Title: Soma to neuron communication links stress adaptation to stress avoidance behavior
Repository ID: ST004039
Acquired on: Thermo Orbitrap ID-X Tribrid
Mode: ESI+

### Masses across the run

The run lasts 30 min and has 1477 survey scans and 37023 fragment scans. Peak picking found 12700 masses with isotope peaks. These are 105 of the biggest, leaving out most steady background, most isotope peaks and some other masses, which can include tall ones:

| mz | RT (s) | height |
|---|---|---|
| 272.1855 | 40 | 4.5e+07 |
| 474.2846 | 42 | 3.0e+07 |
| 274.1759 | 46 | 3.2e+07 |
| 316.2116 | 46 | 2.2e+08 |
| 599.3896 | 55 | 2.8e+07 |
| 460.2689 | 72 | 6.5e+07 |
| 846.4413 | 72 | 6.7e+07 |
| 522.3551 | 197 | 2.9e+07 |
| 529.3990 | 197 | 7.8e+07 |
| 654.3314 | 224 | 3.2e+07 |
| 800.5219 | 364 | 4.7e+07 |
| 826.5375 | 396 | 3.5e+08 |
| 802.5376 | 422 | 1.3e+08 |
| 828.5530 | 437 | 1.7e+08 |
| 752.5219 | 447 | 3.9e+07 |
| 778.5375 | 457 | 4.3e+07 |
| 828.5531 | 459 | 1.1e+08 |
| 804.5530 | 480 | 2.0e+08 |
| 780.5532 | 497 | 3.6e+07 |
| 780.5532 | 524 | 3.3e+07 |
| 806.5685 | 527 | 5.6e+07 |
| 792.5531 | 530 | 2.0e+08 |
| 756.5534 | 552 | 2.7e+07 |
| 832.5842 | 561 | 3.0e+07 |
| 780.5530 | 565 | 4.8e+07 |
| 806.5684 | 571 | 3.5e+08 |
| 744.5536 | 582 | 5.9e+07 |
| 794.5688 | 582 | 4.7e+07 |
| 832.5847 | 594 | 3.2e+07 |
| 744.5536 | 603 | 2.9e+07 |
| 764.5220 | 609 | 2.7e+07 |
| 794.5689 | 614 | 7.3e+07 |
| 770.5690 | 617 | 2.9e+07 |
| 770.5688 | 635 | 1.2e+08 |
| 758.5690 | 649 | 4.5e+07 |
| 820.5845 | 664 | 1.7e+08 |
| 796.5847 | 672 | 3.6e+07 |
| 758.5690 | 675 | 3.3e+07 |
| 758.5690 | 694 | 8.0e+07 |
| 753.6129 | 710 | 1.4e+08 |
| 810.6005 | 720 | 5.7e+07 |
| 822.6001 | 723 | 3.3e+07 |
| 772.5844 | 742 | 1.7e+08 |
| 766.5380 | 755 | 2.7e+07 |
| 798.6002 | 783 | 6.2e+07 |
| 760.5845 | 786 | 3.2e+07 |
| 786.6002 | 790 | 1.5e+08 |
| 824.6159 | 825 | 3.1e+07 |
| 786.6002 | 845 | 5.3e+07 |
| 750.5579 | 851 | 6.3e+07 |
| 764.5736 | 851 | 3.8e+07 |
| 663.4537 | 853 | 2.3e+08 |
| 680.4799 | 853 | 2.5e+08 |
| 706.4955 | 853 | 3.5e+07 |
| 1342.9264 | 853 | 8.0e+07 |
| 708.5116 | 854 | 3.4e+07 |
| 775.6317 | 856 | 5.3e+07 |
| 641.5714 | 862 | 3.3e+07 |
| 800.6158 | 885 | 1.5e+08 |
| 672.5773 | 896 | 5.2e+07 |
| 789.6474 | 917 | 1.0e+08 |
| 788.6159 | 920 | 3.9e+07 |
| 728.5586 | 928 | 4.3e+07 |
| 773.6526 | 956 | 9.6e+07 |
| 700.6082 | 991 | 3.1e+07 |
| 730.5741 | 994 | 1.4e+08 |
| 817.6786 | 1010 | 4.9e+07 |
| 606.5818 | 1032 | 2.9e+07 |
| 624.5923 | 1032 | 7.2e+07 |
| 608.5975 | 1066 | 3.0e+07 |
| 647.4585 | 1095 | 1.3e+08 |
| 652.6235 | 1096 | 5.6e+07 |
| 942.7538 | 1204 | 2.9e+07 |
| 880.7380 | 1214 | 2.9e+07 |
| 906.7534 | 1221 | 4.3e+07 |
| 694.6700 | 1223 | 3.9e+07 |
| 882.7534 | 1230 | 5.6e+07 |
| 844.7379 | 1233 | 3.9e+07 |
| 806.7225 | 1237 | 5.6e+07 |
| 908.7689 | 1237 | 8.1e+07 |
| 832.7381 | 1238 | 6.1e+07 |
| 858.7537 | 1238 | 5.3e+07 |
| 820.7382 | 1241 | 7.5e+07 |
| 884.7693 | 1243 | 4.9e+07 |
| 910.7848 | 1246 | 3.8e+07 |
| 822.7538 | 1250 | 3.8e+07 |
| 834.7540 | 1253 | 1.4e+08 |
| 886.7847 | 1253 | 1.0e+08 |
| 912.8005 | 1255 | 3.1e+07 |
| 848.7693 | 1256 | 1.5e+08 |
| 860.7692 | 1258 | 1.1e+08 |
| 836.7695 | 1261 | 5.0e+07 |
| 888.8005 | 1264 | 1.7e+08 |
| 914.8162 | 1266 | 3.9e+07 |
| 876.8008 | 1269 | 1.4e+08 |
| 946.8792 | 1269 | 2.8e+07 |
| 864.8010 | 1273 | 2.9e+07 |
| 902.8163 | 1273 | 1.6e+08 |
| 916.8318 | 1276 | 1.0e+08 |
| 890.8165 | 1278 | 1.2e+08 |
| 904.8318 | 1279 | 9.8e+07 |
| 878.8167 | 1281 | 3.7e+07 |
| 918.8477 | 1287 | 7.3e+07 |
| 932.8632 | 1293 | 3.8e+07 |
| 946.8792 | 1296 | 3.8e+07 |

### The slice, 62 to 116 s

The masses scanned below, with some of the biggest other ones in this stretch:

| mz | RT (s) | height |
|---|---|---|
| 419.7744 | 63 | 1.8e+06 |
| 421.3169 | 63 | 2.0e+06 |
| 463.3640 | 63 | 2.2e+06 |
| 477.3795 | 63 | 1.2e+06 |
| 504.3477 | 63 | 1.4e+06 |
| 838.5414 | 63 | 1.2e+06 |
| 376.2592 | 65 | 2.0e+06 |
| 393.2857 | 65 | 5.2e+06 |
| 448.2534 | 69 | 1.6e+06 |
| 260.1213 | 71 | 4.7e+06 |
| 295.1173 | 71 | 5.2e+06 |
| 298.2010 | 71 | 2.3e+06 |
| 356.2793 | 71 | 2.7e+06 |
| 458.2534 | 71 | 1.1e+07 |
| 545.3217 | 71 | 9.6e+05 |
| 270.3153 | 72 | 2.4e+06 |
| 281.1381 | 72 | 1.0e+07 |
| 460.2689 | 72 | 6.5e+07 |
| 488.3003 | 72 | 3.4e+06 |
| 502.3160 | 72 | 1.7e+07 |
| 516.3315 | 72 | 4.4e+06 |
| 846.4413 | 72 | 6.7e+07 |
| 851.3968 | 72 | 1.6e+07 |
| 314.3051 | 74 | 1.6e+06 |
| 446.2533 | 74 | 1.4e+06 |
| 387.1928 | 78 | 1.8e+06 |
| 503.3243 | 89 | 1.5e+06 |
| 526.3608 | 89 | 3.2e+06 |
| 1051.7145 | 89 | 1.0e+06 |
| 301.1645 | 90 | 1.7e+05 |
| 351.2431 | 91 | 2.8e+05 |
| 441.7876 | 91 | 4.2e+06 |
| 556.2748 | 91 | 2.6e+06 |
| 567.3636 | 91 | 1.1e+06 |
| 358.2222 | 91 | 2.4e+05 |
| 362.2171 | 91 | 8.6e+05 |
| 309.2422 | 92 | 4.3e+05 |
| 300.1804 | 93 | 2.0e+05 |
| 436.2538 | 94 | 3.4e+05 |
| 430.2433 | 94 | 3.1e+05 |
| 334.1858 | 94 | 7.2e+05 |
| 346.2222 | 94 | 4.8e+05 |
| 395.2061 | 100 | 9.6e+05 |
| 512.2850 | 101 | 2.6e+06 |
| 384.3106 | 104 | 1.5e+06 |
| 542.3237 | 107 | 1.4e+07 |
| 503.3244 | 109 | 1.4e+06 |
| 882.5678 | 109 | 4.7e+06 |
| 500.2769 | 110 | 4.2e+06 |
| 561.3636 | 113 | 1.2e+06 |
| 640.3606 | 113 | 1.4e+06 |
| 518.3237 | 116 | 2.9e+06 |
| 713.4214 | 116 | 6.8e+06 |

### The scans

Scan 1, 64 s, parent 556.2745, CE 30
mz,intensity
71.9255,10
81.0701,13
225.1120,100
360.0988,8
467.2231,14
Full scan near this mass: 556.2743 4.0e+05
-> Ion C27H42NO11+, likely [M+NH4]+ of C27H38O11; structure open. This scan alone may not settle the call.
Ranked candidates for C27H38O11 [M+NH4]+: C=CC(=O)OCC(CC)(COCCC(=O)OCC(CC)(COC(=O)C=C)COC(=O)C=C)COC(=O)C=C (33%); C=CC(=O)OCCC(=O)OCC(CC)(COCC(CC)(COC(=O)C=C)COC(=O)C=C)COC(=O)C=C (in silico) (3%); other (64%)
Annotated peaks: 81.0701 C6H9+; 225.1120 C12H17O4+

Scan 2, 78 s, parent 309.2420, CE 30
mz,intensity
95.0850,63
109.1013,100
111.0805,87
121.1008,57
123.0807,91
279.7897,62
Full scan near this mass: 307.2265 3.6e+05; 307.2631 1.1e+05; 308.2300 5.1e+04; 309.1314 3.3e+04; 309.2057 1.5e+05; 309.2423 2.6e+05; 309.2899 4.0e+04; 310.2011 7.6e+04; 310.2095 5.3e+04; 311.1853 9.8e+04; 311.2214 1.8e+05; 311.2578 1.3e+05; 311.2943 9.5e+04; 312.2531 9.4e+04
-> The ion is C19H33O3+.
Annotated peaks: 95.0850 C7H11+; 109.1013 C8H13+; 111.0805 C7H11O+ (C12H22O2 lost); 121.1008 C9H13+ (C10H20O3 lost); 123.0807 C8H11O+ (C11H22O2 lost)

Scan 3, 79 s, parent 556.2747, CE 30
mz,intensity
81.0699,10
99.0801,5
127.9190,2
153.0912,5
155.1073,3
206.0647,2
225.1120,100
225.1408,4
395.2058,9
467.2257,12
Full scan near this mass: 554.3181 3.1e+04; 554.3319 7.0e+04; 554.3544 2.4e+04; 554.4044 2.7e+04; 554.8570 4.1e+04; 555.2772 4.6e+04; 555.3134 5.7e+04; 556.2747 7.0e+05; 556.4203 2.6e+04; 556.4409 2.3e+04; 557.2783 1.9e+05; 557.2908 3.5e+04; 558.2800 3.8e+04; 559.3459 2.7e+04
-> Ion C27H42NO11+, likely [M+NH4]+ of C27H38O11; structure open. Class: Carboxylic acids and derivatives.
Ranked candidates for C27H38O11 [M+NH4]+: C=CC(=O)OCC(CC)(COCCC(=O)OCC(CC)(COC(=O)C=C)COC(=O)C=C)COC(=O)C=C (46%); C=CC(=O)OCCC(=O)OCC(CC)(COCC(CC)(COC(=O)C=C)COC(=O)C=C)COC(=O)C=C (in silico) (4%); other (50%)
Annotated peaks: 81.0699 C6H9+; 99.0801 C6H11O+; 153.0912 C9H13O2+; 225.1120 C12H17O4+; 395.2058 C21H31O7+ (C6H11NO4 lost); 467.2257 C24H35O9+ (C3H7NO2 lost)

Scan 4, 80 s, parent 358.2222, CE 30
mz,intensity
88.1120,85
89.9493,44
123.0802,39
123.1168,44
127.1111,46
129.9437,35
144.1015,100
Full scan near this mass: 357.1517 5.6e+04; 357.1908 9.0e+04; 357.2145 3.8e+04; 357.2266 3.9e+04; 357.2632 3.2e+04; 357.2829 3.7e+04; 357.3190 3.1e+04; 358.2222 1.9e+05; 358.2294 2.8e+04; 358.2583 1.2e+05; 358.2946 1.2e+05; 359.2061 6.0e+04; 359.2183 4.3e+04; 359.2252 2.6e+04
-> Tentative composition C18H32NO6+. The spectrum may be mixed.
Annotated peaks: 88.1120 C5H14N+; 123.0802 C8H11O+; 123.1168 C9H15+; 127.1111 C8H15O+; 144.1015 C7H14NO2+

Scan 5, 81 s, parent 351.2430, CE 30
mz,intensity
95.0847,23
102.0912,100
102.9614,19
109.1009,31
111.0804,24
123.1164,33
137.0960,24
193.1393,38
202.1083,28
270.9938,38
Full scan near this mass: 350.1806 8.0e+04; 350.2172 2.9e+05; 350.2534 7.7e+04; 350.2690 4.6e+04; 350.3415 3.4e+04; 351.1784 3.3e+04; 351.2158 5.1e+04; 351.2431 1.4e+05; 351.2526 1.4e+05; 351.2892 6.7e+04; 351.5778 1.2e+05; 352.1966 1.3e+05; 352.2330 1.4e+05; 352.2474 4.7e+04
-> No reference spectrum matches. No formula scored well. Small ions: 137.0960 C9H13O+, 123.1164 C9H15+, 111.0804 C7H11O+, 109.1009 C8H13+, 102.0912 C5H12NO+. The spectrum may be mixed.

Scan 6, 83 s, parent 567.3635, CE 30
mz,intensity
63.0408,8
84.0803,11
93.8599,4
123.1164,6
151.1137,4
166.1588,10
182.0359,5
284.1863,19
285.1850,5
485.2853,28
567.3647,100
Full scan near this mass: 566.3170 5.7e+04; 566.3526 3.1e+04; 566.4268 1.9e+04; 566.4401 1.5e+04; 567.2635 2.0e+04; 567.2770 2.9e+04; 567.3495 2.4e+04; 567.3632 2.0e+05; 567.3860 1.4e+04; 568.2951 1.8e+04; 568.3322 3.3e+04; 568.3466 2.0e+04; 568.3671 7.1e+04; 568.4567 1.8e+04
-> The ion at 284.1863 would be the monomer if this is a proton-bound dimer. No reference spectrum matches. No formula scored well. Small ions: 166.1588 C11H20N+, 123.1164 C9H15+, 84.0803 C5H10N+. Often a marker: 84.0803 (lysine or pipecolate immonium); isomers are possible.

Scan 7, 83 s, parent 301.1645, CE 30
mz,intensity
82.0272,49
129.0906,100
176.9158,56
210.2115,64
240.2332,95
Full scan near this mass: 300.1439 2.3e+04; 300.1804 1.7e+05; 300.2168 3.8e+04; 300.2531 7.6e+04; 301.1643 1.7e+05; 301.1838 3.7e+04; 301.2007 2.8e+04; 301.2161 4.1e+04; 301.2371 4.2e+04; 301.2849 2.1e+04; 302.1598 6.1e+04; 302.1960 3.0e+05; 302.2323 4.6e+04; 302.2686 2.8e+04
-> Tentative composition C15H25O6+. This scan alone may not settle the call. Much of the strong signal is not assigned to this ion. The spectrum may be mixed.

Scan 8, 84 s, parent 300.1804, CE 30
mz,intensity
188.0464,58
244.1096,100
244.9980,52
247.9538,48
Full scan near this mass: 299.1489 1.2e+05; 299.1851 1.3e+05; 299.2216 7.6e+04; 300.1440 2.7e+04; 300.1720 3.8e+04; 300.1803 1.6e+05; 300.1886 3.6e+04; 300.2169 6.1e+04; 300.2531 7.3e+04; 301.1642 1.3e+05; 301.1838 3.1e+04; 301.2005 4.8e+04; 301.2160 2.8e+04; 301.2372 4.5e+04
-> Tentative composition C15H26NO5+. This scan alone may not settle the call. Much of the strong signal is not assigned to this ion. The spectrum may be mixed.

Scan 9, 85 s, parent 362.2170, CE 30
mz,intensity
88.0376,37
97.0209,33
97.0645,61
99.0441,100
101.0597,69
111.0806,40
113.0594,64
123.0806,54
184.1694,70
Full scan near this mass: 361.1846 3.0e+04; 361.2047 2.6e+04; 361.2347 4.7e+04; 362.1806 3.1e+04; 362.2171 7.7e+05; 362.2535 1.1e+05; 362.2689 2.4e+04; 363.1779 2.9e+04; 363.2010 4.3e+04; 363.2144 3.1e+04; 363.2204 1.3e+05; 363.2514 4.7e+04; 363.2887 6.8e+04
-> The ion is C17H32NO7+.
Annotated peaks: 97.0645 C6H9O+; 99.0441 C5H7O2+; 101.0597 C5H9O2+; 111.0806 C7H11O+; 113.0594 C6H9O2+; 123.0806 C8H11O+; 184.1694 C11H22NO+ (C6H10O6 lost)

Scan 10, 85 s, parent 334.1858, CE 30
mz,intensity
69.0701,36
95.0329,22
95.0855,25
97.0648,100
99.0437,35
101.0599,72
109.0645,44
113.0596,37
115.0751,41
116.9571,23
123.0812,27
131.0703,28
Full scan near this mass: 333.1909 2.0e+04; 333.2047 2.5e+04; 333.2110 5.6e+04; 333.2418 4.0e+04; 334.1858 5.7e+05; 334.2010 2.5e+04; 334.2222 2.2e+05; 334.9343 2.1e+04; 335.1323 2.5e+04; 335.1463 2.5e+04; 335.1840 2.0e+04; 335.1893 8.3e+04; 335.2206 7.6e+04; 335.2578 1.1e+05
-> The ion is C15H28NO7+.
Annotated peaks: 69.0701 C5H9+; 95.0329 C2H7O4+; 95.0855 C7H11+; 97.0648 C6H9O+; 99.0437 C5H7O2+; 101.0599 C5H9O2+; 109.0645 C7H9O+; 113.0596 C6H9O2+; 115.0751 C6H11O2+; 131.0703 C6H11O3+

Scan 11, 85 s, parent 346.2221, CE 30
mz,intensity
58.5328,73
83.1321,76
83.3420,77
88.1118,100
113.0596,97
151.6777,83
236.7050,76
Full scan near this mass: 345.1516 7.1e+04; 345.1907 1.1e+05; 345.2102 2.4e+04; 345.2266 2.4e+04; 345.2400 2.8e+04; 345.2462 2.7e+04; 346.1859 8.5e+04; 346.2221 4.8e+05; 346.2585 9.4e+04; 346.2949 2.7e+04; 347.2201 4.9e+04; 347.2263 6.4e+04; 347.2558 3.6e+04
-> Tentative composition C17H32NO6+. This scan alone may not settle the call. Much of the strong signal is not assigned to this ion.

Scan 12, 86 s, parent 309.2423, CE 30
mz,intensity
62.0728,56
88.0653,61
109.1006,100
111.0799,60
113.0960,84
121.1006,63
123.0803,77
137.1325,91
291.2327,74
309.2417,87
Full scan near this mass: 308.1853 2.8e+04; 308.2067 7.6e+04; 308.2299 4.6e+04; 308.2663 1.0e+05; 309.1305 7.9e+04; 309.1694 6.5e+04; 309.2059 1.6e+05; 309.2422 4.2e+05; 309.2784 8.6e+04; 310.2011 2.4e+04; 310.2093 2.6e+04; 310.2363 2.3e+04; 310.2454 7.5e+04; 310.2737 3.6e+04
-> The ion is C19H33O3+. Possibly formed in the source.
Annotated peaks: 109.1006 C8H13+; 111.0799 C7H11O+ (C12H22O2 lost); 113.0960 C7H13O+ (C12H20O2 lost); 121.1006 C9H13+ (C10H20O3 lost); 123.0803 C8H11O+ (C11H22O2 lost); 137.1325 C10H17+ (C9H16O3 lost); 309.2417 C19H33O3+ (precursor)

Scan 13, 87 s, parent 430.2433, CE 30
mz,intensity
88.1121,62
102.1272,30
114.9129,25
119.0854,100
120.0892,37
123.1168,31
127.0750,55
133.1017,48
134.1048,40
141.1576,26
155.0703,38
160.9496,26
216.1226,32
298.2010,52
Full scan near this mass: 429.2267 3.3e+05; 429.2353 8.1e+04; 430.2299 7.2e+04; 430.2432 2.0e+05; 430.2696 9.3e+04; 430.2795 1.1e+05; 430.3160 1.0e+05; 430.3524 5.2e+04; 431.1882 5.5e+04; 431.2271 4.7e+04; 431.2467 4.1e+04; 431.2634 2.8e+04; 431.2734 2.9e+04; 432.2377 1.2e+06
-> Tentative composition C21H36NO8+. This scan alone may not settle the call. The spectrum may be mixed.
Annotated peaks: 119.0854 C9H11+; 123.1168 C9H15+; 127.0750 C7H11O2+; 133.1017 C10H13+; 155.0703 C8H11O3+; 216.1226 C10H18NO4+; 298.2010 C16H28NO4+ (C5H8O4 lost)

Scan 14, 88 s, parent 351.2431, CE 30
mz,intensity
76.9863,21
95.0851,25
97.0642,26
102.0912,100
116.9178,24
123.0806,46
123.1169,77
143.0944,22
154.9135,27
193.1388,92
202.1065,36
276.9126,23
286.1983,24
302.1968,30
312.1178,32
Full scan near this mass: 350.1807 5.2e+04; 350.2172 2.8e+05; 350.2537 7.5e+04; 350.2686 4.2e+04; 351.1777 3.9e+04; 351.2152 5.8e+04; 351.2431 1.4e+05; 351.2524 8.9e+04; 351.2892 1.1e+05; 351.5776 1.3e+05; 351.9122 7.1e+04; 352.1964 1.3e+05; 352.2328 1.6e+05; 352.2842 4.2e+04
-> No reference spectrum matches. No formula scored well. Small ions: 123.1169 C9H15+, 123.0806 C8H11O+, 102.0912 C5H12NO+, 97.0642 C6H9O+, 95.0851 C7H11+. The spectrum may be mixed.

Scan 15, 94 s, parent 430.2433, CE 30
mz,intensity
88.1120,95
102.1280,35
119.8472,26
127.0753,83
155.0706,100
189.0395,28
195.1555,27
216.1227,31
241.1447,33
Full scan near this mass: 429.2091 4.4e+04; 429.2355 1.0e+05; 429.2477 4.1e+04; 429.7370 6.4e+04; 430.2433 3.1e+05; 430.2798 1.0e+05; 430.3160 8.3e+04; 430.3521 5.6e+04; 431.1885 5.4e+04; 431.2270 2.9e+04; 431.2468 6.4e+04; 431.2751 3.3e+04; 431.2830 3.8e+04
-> Tentative composition C21H36NO8+. The spectrum may be mixed.
Annotated peaks: 127.0753 C7H11O2+; 155.0706 C8H11O3+; 189.0395 C7H9O6+; 216.1227 C10H18NO4+

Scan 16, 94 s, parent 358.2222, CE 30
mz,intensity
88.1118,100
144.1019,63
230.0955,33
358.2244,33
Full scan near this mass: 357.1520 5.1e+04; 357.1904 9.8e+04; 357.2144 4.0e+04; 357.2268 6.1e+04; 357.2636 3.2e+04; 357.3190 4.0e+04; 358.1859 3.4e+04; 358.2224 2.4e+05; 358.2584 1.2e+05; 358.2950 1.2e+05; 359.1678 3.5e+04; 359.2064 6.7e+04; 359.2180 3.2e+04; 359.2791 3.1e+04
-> Tentative composition C18H32NO6+. This scan alone may not settle the call. The spectrum may be mixed.
Annotated peaks: 88.1118 C5H14N+; 144.1019 C7H14NO2+; 358.2244 C18H32NO6+ (precursor)

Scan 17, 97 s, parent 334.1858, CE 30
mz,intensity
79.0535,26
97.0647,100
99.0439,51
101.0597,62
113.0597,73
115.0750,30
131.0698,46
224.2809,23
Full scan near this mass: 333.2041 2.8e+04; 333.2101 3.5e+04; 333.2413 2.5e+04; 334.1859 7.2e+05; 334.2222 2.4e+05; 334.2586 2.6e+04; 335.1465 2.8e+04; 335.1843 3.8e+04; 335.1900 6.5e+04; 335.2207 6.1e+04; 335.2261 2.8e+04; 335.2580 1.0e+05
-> The ion is C15H28NO7+.
Annotated peaks: 79.0535 C6H7+; 97.0647 C6H9O+; 99.0439 C5H7O2+; 101.0597 C5H9O2+; 113.0597 C6H9O2+; 115.0750 C6H11O2+; 131.0698 C6H11O3+

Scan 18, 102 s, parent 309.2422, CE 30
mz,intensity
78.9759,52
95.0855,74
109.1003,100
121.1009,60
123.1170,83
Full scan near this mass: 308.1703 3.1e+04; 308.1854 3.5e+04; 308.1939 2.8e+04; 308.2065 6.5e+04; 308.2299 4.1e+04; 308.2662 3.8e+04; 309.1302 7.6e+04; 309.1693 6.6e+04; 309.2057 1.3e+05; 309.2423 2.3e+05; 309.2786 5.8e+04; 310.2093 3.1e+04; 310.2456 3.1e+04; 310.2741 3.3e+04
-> The ion is C19H33O3+.
Annotated peaks: 95.0855 C7H11+; 109.1003 C8H13+; 121.1009 C9H13+ (C10H20O3 lost); 123.1170 C9H15+ (C10H18O3 lost)

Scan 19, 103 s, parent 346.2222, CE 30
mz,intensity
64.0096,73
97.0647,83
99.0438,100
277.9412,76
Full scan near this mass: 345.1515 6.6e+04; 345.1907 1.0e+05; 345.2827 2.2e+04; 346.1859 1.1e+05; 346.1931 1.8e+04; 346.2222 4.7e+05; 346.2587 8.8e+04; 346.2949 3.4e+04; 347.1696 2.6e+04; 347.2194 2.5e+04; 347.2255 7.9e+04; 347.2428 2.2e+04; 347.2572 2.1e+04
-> Tentative composition C17H32NO6+.
Annotated peaks: 97.0647 C6H9O+; 99.0438 C5H7O2+

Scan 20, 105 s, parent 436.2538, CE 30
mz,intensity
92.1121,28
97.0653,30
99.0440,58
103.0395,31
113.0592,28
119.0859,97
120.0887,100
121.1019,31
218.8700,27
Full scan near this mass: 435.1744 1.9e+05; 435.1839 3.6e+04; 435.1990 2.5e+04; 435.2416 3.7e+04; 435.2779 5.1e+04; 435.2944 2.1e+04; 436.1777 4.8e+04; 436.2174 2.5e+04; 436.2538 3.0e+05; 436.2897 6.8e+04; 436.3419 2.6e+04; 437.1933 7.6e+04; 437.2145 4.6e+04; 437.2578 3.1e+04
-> Tentative composition C20H38NO9+. The call may need more than this one scan.
Annotated peaks: 97.0653 C6H9O+; 99.0440 C5H7O2+; 103.0395 C4H7O3+; 113.0592 C6H9O2+; 119.0859 C9H11+; 121.1019 C9H13+

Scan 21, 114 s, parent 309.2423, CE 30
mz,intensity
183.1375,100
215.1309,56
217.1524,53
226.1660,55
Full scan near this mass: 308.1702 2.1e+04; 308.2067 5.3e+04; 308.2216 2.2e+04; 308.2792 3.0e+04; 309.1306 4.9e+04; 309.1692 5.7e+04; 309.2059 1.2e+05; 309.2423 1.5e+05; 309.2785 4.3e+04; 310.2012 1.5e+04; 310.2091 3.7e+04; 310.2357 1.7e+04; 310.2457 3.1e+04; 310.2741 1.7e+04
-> Tentative composition C19H33O3+. The spectrum may be mixed.

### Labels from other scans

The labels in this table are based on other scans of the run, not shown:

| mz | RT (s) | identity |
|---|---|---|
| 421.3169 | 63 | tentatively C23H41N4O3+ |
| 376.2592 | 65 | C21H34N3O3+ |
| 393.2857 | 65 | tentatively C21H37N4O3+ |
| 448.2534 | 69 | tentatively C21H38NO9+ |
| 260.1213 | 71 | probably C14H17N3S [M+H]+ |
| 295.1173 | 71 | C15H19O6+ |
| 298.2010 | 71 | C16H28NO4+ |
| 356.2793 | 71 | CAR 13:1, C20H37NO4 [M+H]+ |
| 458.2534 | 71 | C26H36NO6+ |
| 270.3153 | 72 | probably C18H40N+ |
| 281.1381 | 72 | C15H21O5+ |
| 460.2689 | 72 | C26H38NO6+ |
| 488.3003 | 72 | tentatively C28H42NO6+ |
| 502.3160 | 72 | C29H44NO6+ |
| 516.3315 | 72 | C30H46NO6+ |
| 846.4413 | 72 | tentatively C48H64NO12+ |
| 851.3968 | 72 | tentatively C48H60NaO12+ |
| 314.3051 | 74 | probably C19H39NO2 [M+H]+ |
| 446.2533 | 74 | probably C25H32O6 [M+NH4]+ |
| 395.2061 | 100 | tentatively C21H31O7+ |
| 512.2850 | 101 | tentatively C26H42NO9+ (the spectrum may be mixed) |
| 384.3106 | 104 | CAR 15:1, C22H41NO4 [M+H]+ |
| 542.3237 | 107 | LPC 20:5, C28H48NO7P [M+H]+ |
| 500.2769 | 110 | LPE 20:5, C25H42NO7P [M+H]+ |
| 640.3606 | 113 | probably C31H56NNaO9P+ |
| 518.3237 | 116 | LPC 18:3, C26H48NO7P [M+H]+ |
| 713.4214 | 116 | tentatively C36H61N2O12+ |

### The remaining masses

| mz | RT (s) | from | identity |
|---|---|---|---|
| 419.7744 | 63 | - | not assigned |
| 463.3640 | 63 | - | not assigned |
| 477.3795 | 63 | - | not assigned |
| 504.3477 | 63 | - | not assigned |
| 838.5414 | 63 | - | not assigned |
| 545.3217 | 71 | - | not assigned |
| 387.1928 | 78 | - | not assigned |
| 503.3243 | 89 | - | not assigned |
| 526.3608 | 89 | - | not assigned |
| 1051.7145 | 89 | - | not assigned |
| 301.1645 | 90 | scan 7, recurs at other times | tentatively C15H25O6+ (the spectrum may be mixed) (perhaps background, or a peak's tail) |
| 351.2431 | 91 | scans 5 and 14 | not assigned |
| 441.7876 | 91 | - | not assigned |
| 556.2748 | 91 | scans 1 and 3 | probably C27H38O11 [M+NH4]+ |
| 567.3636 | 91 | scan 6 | not assigned |
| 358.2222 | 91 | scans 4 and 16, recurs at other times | tentatively C18H32NO6+ (the spectrum may be mixed) (perhaps background, or a peak's tail) |
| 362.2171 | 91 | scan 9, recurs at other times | C17H32NO7+ (perhaps background, or a peak's tail) |
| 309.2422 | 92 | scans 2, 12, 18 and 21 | C19H33O3+ |
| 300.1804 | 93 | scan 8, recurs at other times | tentatively C15H26NO5+ (the spectrum may be mixed) (perhaps background, or a peak's tail) |
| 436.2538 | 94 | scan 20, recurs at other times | tentatively C20H38NO9+ (perhaps background, or a peak's tail) |
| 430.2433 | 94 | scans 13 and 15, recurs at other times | tentatively C21H36NO8+ (the spectrum may be mixed) (perhaps background, or a peak's tail) |
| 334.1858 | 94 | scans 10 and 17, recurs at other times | C15H28NO7+ (perhaps background, or a peak's tail) |
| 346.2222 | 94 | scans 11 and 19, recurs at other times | tentatively C17H32NO6+ (the spectrum may be mixed) (perhaps background, or a peak's tail) |
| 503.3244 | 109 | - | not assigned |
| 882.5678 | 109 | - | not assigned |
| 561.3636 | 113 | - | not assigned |